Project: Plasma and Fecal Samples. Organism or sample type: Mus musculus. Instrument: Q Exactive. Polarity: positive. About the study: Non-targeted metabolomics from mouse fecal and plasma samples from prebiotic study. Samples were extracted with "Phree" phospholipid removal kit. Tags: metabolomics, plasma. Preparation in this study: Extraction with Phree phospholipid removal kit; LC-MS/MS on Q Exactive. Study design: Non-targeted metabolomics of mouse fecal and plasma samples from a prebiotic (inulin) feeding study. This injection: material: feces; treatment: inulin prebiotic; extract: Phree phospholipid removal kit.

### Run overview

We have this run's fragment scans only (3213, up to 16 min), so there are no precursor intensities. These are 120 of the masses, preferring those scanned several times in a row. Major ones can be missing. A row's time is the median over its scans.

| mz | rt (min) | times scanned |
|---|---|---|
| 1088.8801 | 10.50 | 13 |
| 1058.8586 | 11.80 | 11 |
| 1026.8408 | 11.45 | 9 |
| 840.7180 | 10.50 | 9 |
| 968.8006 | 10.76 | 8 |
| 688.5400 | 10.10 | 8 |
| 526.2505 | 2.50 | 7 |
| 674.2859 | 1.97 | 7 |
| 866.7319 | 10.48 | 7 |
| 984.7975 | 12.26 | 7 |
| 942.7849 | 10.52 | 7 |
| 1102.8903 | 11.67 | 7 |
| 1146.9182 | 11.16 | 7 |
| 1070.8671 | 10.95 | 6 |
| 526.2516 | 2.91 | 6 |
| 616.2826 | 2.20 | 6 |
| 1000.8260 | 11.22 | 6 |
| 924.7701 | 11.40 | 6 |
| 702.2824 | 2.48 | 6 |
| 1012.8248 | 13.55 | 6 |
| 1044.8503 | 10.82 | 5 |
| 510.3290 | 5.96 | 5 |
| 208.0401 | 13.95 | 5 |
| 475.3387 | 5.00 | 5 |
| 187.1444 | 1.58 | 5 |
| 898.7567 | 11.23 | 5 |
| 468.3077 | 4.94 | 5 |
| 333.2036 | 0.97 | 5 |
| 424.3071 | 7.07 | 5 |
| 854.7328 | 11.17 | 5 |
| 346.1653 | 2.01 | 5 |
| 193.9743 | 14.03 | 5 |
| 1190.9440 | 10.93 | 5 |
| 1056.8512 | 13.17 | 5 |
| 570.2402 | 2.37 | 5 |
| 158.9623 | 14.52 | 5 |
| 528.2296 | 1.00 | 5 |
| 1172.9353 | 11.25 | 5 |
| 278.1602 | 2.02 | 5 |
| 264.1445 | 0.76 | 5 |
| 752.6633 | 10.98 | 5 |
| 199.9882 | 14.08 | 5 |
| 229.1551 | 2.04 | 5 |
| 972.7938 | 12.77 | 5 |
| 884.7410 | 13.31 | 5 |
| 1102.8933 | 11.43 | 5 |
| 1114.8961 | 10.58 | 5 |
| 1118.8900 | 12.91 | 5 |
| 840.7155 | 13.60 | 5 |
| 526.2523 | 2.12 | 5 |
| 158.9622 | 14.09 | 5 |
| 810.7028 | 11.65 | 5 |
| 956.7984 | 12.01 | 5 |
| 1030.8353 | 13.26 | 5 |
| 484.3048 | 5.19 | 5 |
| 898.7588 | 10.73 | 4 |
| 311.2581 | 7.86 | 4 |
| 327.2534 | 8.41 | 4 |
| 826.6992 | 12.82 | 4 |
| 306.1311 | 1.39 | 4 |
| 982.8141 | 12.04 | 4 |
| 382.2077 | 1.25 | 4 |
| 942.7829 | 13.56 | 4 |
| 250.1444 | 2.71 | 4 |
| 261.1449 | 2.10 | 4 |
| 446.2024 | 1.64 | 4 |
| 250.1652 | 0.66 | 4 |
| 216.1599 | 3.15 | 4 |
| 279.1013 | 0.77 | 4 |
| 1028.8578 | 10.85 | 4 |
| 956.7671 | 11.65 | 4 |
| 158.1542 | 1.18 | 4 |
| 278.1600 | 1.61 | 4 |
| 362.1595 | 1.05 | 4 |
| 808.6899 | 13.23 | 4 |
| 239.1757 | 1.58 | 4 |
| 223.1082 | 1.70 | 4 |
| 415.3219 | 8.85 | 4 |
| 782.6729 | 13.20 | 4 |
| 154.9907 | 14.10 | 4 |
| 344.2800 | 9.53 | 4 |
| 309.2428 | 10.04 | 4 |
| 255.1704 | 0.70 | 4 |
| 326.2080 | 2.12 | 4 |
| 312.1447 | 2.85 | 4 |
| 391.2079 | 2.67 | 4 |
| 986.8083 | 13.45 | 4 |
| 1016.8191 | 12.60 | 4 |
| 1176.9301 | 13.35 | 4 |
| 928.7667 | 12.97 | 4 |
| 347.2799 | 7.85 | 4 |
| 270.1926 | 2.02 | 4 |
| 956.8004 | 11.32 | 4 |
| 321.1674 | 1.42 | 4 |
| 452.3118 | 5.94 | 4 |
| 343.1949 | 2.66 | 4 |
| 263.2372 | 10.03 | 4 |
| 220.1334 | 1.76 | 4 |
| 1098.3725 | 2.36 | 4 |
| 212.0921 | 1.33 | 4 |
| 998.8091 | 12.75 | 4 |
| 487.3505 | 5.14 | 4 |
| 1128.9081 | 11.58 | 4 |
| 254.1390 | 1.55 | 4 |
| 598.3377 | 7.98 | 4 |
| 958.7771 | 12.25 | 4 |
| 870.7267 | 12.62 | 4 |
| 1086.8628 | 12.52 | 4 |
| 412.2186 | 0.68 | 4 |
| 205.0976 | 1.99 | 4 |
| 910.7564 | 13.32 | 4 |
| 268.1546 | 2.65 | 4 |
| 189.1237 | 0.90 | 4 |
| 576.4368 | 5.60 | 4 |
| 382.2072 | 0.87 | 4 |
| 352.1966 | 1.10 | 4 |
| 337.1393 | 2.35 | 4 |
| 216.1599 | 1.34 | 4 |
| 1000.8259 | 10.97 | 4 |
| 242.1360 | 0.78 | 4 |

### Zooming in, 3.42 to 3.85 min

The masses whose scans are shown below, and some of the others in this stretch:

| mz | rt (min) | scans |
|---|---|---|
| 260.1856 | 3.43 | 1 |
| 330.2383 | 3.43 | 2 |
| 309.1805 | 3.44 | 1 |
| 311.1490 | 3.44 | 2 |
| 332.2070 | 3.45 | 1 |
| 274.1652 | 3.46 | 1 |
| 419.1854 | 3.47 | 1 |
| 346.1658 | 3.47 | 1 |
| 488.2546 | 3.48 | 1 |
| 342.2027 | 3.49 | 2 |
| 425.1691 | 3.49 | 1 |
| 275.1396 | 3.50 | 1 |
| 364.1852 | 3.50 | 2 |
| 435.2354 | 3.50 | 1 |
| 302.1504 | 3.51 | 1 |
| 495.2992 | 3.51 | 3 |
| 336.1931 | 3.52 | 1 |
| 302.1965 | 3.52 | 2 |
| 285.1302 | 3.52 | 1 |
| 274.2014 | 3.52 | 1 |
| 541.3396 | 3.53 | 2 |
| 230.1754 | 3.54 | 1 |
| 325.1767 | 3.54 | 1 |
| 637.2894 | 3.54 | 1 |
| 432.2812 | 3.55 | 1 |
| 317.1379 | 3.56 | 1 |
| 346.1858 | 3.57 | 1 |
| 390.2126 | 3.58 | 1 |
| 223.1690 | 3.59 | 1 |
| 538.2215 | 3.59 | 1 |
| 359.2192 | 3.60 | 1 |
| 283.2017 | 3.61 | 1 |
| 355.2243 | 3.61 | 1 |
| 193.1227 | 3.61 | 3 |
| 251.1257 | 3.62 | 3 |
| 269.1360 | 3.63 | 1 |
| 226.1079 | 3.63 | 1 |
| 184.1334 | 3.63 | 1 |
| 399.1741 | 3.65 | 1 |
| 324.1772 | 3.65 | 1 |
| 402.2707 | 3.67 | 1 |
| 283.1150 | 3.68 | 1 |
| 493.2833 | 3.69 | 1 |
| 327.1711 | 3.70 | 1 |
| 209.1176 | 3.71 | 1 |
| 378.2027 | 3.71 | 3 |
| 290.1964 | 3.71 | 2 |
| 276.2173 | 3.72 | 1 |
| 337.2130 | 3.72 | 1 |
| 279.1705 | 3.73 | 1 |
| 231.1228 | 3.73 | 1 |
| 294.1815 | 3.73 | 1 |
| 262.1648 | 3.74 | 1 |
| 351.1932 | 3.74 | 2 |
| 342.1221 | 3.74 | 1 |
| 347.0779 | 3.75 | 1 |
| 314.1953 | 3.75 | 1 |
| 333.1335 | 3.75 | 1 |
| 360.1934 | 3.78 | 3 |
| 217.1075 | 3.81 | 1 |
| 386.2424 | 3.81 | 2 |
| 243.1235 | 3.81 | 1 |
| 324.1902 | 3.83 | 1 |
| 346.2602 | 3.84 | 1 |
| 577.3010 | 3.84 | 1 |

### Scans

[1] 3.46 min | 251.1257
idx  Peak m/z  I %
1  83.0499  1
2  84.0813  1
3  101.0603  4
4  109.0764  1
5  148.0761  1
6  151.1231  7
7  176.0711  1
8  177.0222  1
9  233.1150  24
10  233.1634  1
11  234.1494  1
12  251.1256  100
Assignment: Best ion formula, uncertain: C12H20NaO4+.
Assigned peaks: 101.0603: C5H9O2+; 233.1150: C12H18NaO3+ loss of H2O; 251.1256: precursor

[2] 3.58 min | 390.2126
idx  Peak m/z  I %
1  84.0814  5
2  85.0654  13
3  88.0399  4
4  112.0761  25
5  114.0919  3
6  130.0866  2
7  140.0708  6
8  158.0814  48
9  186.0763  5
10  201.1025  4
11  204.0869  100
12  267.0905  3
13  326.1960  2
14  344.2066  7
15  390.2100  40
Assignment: Ion formula C18H32NO8+; adduct and structure open.
Assigned peaks: 84.0814: C5H10N+; 85.0654: C5H9O+; 88.0399: C3H6NO2+; 112.0761: C6H10NO+; 140.0708: C7H10NO2+; 158.0814: C7H12NO3+; 186.0763: C8H12NO4+; 204.0869: C8H14NO5+; 344.2066: C17H30NO6+ loss of CH2O2; 390.2100: precursor

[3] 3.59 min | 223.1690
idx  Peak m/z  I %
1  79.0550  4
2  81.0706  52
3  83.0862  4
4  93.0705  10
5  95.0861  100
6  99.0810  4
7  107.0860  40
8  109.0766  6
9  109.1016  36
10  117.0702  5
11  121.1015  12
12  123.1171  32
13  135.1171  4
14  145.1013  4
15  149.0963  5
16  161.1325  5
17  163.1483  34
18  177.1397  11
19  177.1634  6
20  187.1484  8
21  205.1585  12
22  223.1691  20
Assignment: Ion formula C14H23O2+; adduct and structure open.
Assigned peaks: 79.0550: C6H7+; 81.0706: C6H9+; 83.0862: C6H11+; 93.0705: C7H9+; 95.0861: C7H11+; 99.0810: C6H11O+; 107.0860: C8H11+; 109.1016: C8H13+; 117.0702: C9H9+; 121.1015: C9H13+; 123.1171: C9H15+; 145.1013: C11H13+; 149.0963: C10H13O+ loss of C4H10O; 161.1325: C12H17+ loss of C2H6O2; 163.1483: C12H19+ loss of C2H4O2; 177.1634: C13H21+ loss of CH2O2; 187.1484: C14H19+ loss of 2 H2O; 205.1585: C14H21O+ loss of H2O; 223.1691: precursor

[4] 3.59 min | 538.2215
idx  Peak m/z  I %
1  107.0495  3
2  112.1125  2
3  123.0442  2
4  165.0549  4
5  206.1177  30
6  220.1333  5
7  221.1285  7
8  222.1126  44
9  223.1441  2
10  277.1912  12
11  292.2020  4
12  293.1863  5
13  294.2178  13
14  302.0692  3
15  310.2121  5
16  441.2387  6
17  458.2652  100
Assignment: Ion C25H36N3O8S+, likely [M+H]+ of C25H35N3O8S; structure open.
Assigned peaks: 206.1177: C12H16NO2+; 220.1333: C13H18NO2+; 221.1285: C12H17N2O2+; 222.1126: C12H16NO3+; 277.1912: C16H25N2O2+; 292.2020: C16H26N3O2+; 293.1863: C16H25N2O3+; 294.2178: C16H28N3O2+; 310.2121: C16H28N3O3+; 441.2387: C25H33N2O5+ loss of H3NO3S; 458.2652: C25H36N3O5+ loss of SO3

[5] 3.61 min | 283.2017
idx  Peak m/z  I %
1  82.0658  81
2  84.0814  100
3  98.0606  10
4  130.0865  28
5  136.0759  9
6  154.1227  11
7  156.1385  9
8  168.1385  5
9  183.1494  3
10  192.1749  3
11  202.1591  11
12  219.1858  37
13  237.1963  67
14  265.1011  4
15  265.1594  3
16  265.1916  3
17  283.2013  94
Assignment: Ion formula C15H27N2O3+; adduct and structure open.
Assigned peaks: 82.0658: C5H8N+; 84.0814: C5H10N+; 98.0606: C5H8NO+; 130.0865: C6H12NO2+; 136.0759: C8H10NO+; 154.1227: C9H16NO+; 156.1385: C9H18NO+; 168.1385: C10H18NO+; 202.1591: C14H20N+; 219.1858: C14H23N2+ loss of CH2O2 + H2O; 237.1963: C14H25N2O+ loss of CH2O2; 283.2013: precursor

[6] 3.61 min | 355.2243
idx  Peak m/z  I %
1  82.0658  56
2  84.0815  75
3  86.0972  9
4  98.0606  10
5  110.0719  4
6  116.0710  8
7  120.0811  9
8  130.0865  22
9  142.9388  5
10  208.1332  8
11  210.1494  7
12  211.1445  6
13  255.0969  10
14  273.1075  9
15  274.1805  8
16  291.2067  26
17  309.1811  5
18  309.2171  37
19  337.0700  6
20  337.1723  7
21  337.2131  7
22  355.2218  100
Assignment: Ranked ion formulas (unconfirmed): C18H31N2O5+ 0.77. Top candidate: [M+H]+ of C18H30N2O5. If C18H31N2O5+: assigned product ions: 337.2131 C18H29N2O4+, 309.2171 C17H29N2O3+, 309.1811 C16H25N2O4+, 291.2067 C17H27N2O2+, 274.1805 C17H24NO2+, 255.0969 C11H15N2O5+, 211.1445 C11H19N2O2+, 210.1494 C12H20NO2+, 208.1332 C12H18NO2+, 130.0865 C6H12NO2+, 120.0811 C8H10N+, 116.0710 C5H10NO2+, 98.0606 C5H8NO+, 86.0972 C5H12N+, 84.0815 C5H10N+, 82.0658 C5H8N+. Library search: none.

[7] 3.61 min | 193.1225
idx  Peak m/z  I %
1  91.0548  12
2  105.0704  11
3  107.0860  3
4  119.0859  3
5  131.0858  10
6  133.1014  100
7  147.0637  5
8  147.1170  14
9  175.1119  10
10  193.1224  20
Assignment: [M+H-H2O]+ of C12H18O3; probably Jasmonic acid, CCC=CCC1C(=O)CCC1CC(=O)O or a near isomer.
Structure candidates for C12H18O3 [M+H-H2O]+, most likely first: Jasmonic acid, CCC=CCC1C(=O)CCC1CC(=O)O: 0.38; other: 0.62
Assigned peaks: 91.0548: C7H7+; 105.0704: C8H9+ loss of C4H8O2; 131.0858: C10H11+ loss of C2H6O2; 133.1014: C10H13+ loss of C2H4O2; 147.1170: C11H15+ loss of CH2O2; 175.1119: C12H15O+ loss of H2O; 193.1224: precursor

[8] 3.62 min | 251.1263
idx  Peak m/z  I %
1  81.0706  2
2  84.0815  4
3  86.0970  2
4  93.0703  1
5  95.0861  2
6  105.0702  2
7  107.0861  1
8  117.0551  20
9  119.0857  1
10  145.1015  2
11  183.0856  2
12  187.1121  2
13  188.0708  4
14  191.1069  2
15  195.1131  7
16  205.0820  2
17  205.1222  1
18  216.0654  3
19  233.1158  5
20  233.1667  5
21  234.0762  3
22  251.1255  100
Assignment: Mass differences fit H2O to 233.1158. Low-mass fragments fit 145.1015 C11H13+, 119.0857 C9H11+, 117.0551 C5H9O3+, 107.0861 C8H11+, 105.0702 C8H9+, 95.0861 C7H11+, 93.0703 C7H9+, 86.0970 C5H12N+, 84.0815 C5H10N+, 81.0706 C6H9+. Often a marker: 84.0815 (lysine or pipecolate immonium); isomers are possible. No formula scored well. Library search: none.

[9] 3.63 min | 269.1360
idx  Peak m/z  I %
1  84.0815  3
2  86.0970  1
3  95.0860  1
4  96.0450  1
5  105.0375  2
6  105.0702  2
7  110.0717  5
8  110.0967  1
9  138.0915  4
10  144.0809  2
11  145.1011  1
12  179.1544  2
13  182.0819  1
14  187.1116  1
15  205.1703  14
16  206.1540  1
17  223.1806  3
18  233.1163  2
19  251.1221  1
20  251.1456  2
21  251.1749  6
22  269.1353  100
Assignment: Mass differences fit 2 H2O to 233.1163. Low-mass fragments fit 145.1011 C11H13+, 144.0809 C10H10N+, 110.0967 C7H12N+, 105.0702 C8H9+, 96.0450 C5H6NO+, 95.0860 C7H11+, 86.0970 C5H12N+, 84.0815 C5H10N+. Often a marker: 84.0815 (lysine or pipecolate immonium); isomers are possible. No formula scored well. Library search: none.

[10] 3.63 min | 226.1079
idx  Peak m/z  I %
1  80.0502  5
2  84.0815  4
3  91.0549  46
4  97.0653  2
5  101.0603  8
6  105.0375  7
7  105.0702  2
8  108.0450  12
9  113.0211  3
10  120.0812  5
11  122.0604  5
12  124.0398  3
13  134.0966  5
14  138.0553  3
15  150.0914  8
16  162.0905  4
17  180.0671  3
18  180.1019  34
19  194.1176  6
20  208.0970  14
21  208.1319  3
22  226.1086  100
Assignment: Tentatively N-Benzyladenine, c1ccc(CNc2ncnc3nc[nH]c23)cc1 (C12H11N5, [M+H]+).

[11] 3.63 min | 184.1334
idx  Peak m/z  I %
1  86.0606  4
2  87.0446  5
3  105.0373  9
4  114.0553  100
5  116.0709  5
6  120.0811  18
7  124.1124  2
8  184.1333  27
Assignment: Ion formula C10H18NO2+; adduct and structure open.
Assigned peaks: 86.0606: C4H8NO+ loss of C6H10O; 87.0446: C4H7O2+ loss of C6H11N; 114.0553: C5H8NO2+ loss of C5H10; 116.0709: C5H10NO2+ loss of C5H8; 120.0811: C8H10N+; 184.1333: precursor

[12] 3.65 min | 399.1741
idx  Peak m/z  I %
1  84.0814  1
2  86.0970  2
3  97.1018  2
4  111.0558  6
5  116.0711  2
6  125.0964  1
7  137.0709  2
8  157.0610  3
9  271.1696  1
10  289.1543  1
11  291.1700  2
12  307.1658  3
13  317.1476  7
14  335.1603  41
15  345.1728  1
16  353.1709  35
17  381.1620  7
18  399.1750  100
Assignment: Low-mass fragments fit 157.0610 C6H9N2O3+, 111.0558 C5H7N2O+. No formula scored well. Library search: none.

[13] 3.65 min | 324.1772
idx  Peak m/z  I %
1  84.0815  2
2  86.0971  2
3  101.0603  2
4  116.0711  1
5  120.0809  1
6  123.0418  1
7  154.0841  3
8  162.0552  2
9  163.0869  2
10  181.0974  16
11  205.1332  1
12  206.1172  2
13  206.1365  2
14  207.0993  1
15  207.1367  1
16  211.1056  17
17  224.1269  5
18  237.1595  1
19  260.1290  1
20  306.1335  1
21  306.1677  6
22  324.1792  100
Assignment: Best ion formula, uncertain: C15H27NNaO5+. This ion alone may not settle the call.

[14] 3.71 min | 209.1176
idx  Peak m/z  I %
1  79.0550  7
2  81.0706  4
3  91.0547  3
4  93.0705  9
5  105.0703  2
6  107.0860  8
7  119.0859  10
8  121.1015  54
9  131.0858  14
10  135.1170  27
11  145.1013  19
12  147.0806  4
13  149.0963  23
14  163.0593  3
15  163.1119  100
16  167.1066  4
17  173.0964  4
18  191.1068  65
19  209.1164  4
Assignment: Ion formula C12H17O3+; adduct and structure open.
Assigned peaks: 79.0550: C6H7+; 93.0705: C7H9+; 107.0860: C8H11+; 119.0859: C9H11+ loss of C3H6O3; 121.1015: C9H13+ loss of C3H4O3; 131.0858: C10H11+ loss of C2H6O3; 135.1170: C10H15+ loss of C2H2O3; 145.1013: C11H13+ loss of CH2O2 + H2O; 149.0963: C10H13O+ loss of C2H4O2; 163.1119: C11H15O+ loss of CH2O2; 191.1068: C12H15O2+ loss of H2O; 209.1164: precursor

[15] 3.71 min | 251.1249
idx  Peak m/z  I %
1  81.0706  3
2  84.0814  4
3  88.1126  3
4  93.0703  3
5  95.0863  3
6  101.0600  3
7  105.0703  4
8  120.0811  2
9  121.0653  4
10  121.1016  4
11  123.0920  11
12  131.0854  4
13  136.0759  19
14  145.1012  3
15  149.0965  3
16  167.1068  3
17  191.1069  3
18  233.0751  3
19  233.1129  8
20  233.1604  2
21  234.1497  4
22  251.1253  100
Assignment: Low-mass fragments fit 121.1016 C9H13+, 101.0600 C5H9O2+, 95.0863 C7H11+, 93.0703 C7H9+, 88.1126 C5H14N+, 84.0814 C5H10N+, 81.0706 C6H9+. Often a marker: 84.0814 (lysine or pipecolate immonium); isomers are possible. Ranked ion formulas (unconfirmed): C9H19N2O6+ 0.48. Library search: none.

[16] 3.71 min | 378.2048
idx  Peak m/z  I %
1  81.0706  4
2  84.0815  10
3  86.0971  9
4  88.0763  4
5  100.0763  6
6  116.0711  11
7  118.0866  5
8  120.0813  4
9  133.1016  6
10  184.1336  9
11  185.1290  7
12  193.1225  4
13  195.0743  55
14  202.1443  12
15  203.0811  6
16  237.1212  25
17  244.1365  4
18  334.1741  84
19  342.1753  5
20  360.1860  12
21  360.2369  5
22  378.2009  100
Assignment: Low-mass fragments fit 133.1016 C10H13+, 120.0813 C8H10N+, 118.0866 C5H12NO2+, 116.0711 C5H10NO2+, 100.0763 C5H10NO+, 86.0971 C5H12N+, 84.0815 C5H10N+. No formula scored well. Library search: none.

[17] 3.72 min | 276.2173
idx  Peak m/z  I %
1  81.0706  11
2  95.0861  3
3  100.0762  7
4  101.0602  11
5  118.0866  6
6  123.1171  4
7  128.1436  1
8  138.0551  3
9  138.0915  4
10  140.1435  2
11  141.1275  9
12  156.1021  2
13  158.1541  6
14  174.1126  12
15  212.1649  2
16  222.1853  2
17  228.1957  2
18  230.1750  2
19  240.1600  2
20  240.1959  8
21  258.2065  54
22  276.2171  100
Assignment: Ion C14H30NO4+, likely [M+H]+ of C14H29NO4; structure open.
Assigned peaks: 81.0706: C6H9+; 95.0861: C7H11+; 100.0762: C5H10NO+; 101.0602: C5H9O2+; 118.0866: C5H12NO2+; 123.1171: C9H15+; 138.0915: C8H12NO+; 140.1435: C9H18N+; 141.1275: C9H17O+; 158.1541: C9H20NO+; 174.1126: C8H16NO3+; 240.1959: C14H26NO2+ loss of 2 H2O; 258.2065: C14H28NO3+ loss of H2O; 276.2171: precursor

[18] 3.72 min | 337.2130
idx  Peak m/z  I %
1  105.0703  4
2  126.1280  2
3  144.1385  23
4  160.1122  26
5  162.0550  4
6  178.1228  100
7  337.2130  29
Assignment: Ion C18H29N2O4+, likely [M+H]+ of C18H28N2O4; structure open.
Assigned peaks: 144.1385: C8H18NO+; 160.1122: C11H14N+; 162.0550: C9H8NO2+; 178.1228: C11H16NO+; 337.2130: precursor

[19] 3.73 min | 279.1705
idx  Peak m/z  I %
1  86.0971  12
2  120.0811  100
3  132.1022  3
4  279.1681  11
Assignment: [M+H]+ of C15H22N2O3; a weak lead is H-Phe-Leu-OH, CC(C)CC(NC(=O)C(N)Cc1ccccc1)C(=O)O or something close to it.
Assigned peaks: 86.0971: C5H12N+; 120.0811: C8H10N+; 279.1681: precursor

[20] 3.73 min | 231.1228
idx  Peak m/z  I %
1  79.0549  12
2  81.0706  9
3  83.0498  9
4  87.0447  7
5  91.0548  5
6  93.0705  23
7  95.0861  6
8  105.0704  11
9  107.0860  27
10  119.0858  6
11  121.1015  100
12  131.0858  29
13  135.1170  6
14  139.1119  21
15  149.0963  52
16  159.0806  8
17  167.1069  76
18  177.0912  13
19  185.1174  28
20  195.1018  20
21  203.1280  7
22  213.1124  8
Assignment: Ion C11H19O5+, likely [M+H]+ of C11H18O5; structure open.
Assigned peaks: 79.0549: C6H7+; 81.0706: C6H9+; 83.0498: C5H7O+; 87.0447: C4H7O2+; 91.0548: C7H7+; 93.0705: C7H9+; 95.0861: C7H11+; 105.0704: C8H9+; 107.0860: C8H11+; 119.0858: C9H11+; 121.1015: C9H13+; 131.0858: C10H11+; 135.1170: C10H15+ loss of CH4O5; 139.1119: C9H15O+ loss of C2H4O4; 149.0963: C10H13O+; 159.0806: C11H11O+; 167.1069: C10H15O2+ loss of CH2O2 + H2O; 177.0912: C11H13O2+ loss of 3 H2O; 185.1174: C10H17O3+ loss of CH2O2; 195.1018: C11H15O3+ loss of 2 H2O; 203.1280: C10H19O4+ loss of CO; 213.1124: C11H17O4+ loss of H2O

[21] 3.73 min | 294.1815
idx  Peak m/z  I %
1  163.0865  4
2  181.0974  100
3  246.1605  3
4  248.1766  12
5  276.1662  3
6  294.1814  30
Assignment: Ion C15H24N3O3+, likely [M+H]+ of C15H23N3O3; structure open.
Assigned peaks: 181.0974: C9H13N2O2+; 248.1766: C14H22N3O+ loss of CH2O2; 294.1814: precursor

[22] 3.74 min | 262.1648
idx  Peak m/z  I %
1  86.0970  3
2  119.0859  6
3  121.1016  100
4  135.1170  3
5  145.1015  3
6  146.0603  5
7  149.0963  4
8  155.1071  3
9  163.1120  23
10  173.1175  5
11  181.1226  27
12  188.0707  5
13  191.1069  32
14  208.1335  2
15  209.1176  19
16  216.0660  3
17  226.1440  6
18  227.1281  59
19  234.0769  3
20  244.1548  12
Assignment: Ion formula C12H24NO5+; adduct and structure open.
Assigned peaks: 119.0859: C9H11+; 121.1016: C9H13+; 163.1120: C11H15O+; 173.1175: C9H17O3+ loss of C3H7NO2; 181.1226: C11H17O2+; 191.1069: C12H15O2+; 209.1176: C12H17O3+ loss of 2 H2O + NH3; 226.1440: C12H20NO3+ loss of 2 H2O; 227.1281: C12H19O4+ loss of H2O + NH3; 244.1548: C12H22NO4+ loss of H2O

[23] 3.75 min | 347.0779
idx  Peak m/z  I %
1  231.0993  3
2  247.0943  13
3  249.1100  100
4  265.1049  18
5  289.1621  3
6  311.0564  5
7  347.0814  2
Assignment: No formula scored well. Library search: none.

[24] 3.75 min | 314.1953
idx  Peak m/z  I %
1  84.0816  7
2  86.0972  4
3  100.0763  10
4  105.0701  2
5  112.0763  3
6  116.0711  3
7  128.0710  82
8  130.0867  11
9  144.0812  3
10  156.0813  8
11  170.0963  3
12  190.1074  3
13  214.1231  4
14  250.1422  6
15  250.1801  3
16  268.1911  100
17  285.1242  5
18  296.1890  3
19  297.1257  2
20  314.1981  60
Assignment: Ion formula C16H28NO5+; adduct and structure open.
Assigned peaks: 84.0816: C5H10N+; 100.0763: C5H10NO+; 128.0710: C6H10NO2+; 130.0867: C6H12NO2+; 156.0813: C11H10N+; 214.1231: C14H16NO+; 268.1911: C15H26NO3+ loss of CH2O2; 314.1981: precursor

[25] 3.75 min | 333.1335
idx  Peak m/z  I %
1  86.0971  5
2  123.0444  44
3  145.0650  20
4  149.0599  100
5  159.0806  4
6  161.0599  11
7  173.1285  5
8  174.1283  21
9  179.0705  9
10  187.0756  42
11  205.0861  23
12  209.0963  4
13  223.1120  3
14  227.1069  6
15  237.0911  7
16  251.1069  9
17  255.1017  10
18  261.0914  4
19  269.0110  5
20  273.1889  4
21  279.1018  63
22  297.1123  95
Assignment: Ion formula C18H21O6+; adduct and structure open.
Assigned peaks: 123.0444: C7H7O2+; 145.0650: C10H9O+; 149.0599: C9H9O2+; 159.0806: C11H11O+; 161.0599: C10H9O2+; 179.0705: C10H11O3+; 187.0756: C12H11O2+; 205.0861: C12H13O3+; 209.0963: C15H13O+; 227.1069: C15H15O2+; 237.0911: C16H13O2+; 251.1069: C17H15O2+; 255.1017: C16H15O3+ loss of C2H6O3; 261.0914: C18H13O2+; 279.1018: C18H15O3+ loss of 3 H2O; 297.1123: C18H17O4+ loss of 2 H2O

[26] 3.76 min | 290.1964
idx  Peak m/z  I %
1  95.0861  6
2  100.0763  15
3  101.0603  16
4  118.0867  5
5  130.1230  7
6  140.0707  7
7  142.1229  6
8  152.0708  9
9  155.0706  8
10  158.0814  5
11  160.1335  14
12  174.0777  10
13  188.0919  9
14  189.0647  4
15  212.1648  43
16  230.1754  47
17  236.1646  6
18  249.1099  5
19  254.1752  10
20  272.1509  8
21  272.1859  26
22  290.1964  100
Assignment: Ion C14H28NO5+, likely [M+H]+ of C14H27NO5; structure open.
Assigned peaks: 95.0861: C7H11+; 100.0763: C5H10NO+; 101.0603: C5H9O2+; 118.0867: C5H12NO2+; 130.1230: C7H16NO+; 140.0707: C7H10NO2+; 142.1229: C8H16NO+; 152.0708: C8H10NO2+; 155.0706: C8H11O3+; 158.0814: C7H12NO3+; 160.1335: C8H18NO2+; 188.0919: C8H14NO4+; 212.1648: C12H22NO2+ loss of C2H6O3; 230.1754: C12H24NO3+ loss of C2H4O2; 236.1646: C14H22NO2+ loss of 3 H2O; 254.1752: C14H24NO3+ loss of 2 H2O; 272.1859: C14H26NO4+ loss of H2O; 290.1964: precursor

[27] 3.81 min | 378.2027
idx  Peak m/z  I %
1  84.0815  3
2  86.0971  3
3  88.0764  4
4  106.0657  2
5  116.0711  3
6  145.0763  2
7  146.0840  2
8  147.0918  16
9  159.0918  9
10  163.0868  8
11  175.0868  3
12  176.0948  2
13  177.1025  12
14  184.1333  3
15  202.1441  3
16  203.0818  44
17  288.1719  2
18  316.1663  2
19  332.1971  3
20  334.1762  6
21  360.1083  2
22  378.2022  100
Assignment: Best ion formula, uncertain: C19H28N3O5+. This ion alone may not settle the call.
Assigned peaks: 84.0815: C5H10N+; 86.0971: C5H12N+; 88.0764: C4H10NO+; 106.0657: C7H8N+; 116.0711: C5H10NO2+; 145.0763: C9H9N2+; 147.0918: C9H11N2+; 159.0918: C10H11N2+; 163.0868: C9H11N2O+; 175.0868: C10H11N2O+; 177.1025: C10H13N2O+; 184.1333: C10H18NO2+; 202.1441: C10H20NO3+; 203.0818: C11H11N2O2+; 288.1719: C16H22N3O2+ loss of C3H6O3; 316.1663: C17H22N3O3+ loss of C2H6O2; 332.1971: C18H26N3O3+ loss of CH2O2; 334.1762: C17H24N3O4+ loss of C2H4O; 378.2022: precursor

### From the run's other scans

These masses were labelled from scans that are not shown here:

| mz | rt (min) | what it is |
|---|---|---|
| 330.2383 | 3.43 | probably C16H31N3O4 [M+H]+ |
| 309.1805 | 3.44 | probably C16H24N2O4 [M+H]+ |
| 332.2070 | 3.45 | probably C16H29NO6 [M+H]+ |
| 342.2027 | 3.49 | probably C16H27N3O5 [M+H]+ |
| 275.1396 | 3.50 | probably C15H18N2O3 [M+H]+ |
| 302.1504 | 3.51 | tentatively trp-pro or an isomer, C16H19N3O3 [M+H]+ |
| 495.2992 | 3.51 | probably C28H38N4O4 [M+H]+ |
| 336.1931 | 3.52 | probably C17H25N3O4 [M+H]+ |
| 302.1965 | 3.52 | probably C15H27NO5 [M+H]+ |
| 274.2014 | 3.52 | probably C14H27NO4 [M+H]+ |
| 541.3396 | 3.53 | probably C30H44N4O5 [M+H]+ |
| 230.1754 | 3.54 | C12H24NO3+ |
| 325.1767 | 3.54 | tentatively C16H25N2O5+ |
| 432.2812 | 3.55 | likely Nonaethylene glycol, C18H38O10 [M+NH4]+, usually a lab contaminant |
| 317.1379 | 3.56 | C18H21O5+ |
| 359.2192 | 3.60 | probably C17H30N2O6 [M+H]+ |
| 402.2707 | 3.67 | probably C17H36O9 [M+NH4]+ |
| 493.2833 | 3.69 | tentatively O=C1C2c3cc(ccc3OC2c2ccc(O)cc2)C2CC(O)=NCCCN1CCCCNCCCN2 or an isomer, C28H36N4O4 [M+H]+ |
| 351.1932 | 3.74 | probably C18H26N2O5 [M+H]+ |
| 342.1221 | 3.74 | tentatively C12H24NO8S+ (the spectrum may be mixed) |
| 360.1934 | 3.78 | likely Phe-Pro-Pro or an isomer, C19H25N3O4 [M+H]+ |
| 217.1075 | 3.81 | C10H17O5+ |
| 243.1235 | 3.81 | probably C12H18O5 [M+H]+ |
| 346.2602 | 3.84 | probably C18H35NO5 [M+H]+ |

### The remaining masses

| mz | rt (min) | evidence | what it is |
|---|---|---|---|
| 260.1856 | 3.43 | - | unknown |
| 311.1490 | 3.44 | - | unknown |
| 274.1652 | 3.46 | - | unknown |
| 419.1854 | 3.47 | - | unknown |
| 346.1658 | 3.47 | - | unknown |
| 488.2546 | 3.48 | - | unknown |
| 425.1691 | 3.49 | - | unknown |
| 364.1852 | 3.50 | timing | probably [M+Na]+ of the molecule that gives 342.2027 (C16H27N3O5) |
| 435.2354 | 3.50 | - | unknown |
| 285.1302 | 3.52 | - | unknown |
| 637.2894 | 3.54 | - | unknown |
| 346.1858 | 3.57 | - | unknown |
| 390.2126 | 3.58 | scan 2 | C18H32NO8+ |
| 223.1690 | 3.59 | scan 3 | C14H23O2+ |
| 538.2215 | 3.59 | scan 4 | probably C25H35N3O8S [M+H]+ |
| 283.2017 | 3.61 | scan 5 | C15H27N2O3+ |
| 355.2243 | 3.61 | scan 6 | unknown |
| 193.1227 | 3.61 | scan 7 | likely Jasmonic acid or an isomer, C12H18O3 [M+H-H2O]+ |
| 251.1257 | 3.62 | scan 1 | tentatively C12H20NaO4+ |
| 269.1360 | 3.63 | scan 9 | unknown |
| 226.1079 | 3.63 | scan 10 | tentatively N-Benzyladenine, C12H11N5 [M+H]+ |
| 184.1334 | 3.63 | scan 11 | C10H18NO2+ |
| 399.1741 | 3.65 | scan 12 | unknown |
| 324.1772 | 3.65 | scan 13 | tentatively C15H27NNaO5+ |
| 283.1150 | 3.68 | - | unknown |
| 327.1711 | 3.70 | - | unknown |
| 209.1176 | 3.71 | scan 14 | C12H17O3+ |
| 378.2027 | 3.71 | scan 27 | tentatively C19H28N3O5+ |
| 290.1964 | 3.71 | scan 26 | probably C14H27NO5 [M+H]+ |
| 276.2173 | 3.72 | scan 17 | probably C14H29NO4 [M+H]+ |
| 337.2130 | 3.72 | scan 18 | probably C18H28N2O4 [M+H]+ |
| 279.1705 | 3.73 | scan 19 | tentatively H-Phe-Leu-OH or an isomer, C15H22N2O3 [M+H]+ |
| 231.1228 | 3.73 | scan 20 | probably C11H18O5 [M+H]+ |
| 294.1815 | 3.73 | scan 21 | probably C15H23N3O3 [M+H]+ |
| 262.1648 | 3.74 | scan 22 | C12H24NO5+ |
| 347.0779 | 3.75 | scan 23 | unknown |
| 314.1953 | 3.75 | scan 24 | C16H28NO5+ |
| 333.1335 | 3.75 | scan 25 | C18H21O6+ |
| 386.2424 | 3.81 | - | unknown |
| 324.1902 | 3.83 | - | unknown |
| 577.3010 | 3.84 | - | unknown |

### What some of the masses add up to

- At 3.49 min, 2 masses probably come from one molecule, C16H27N3O5: 342.2027 [M+H]+ and 364.1852 [M+Na]+.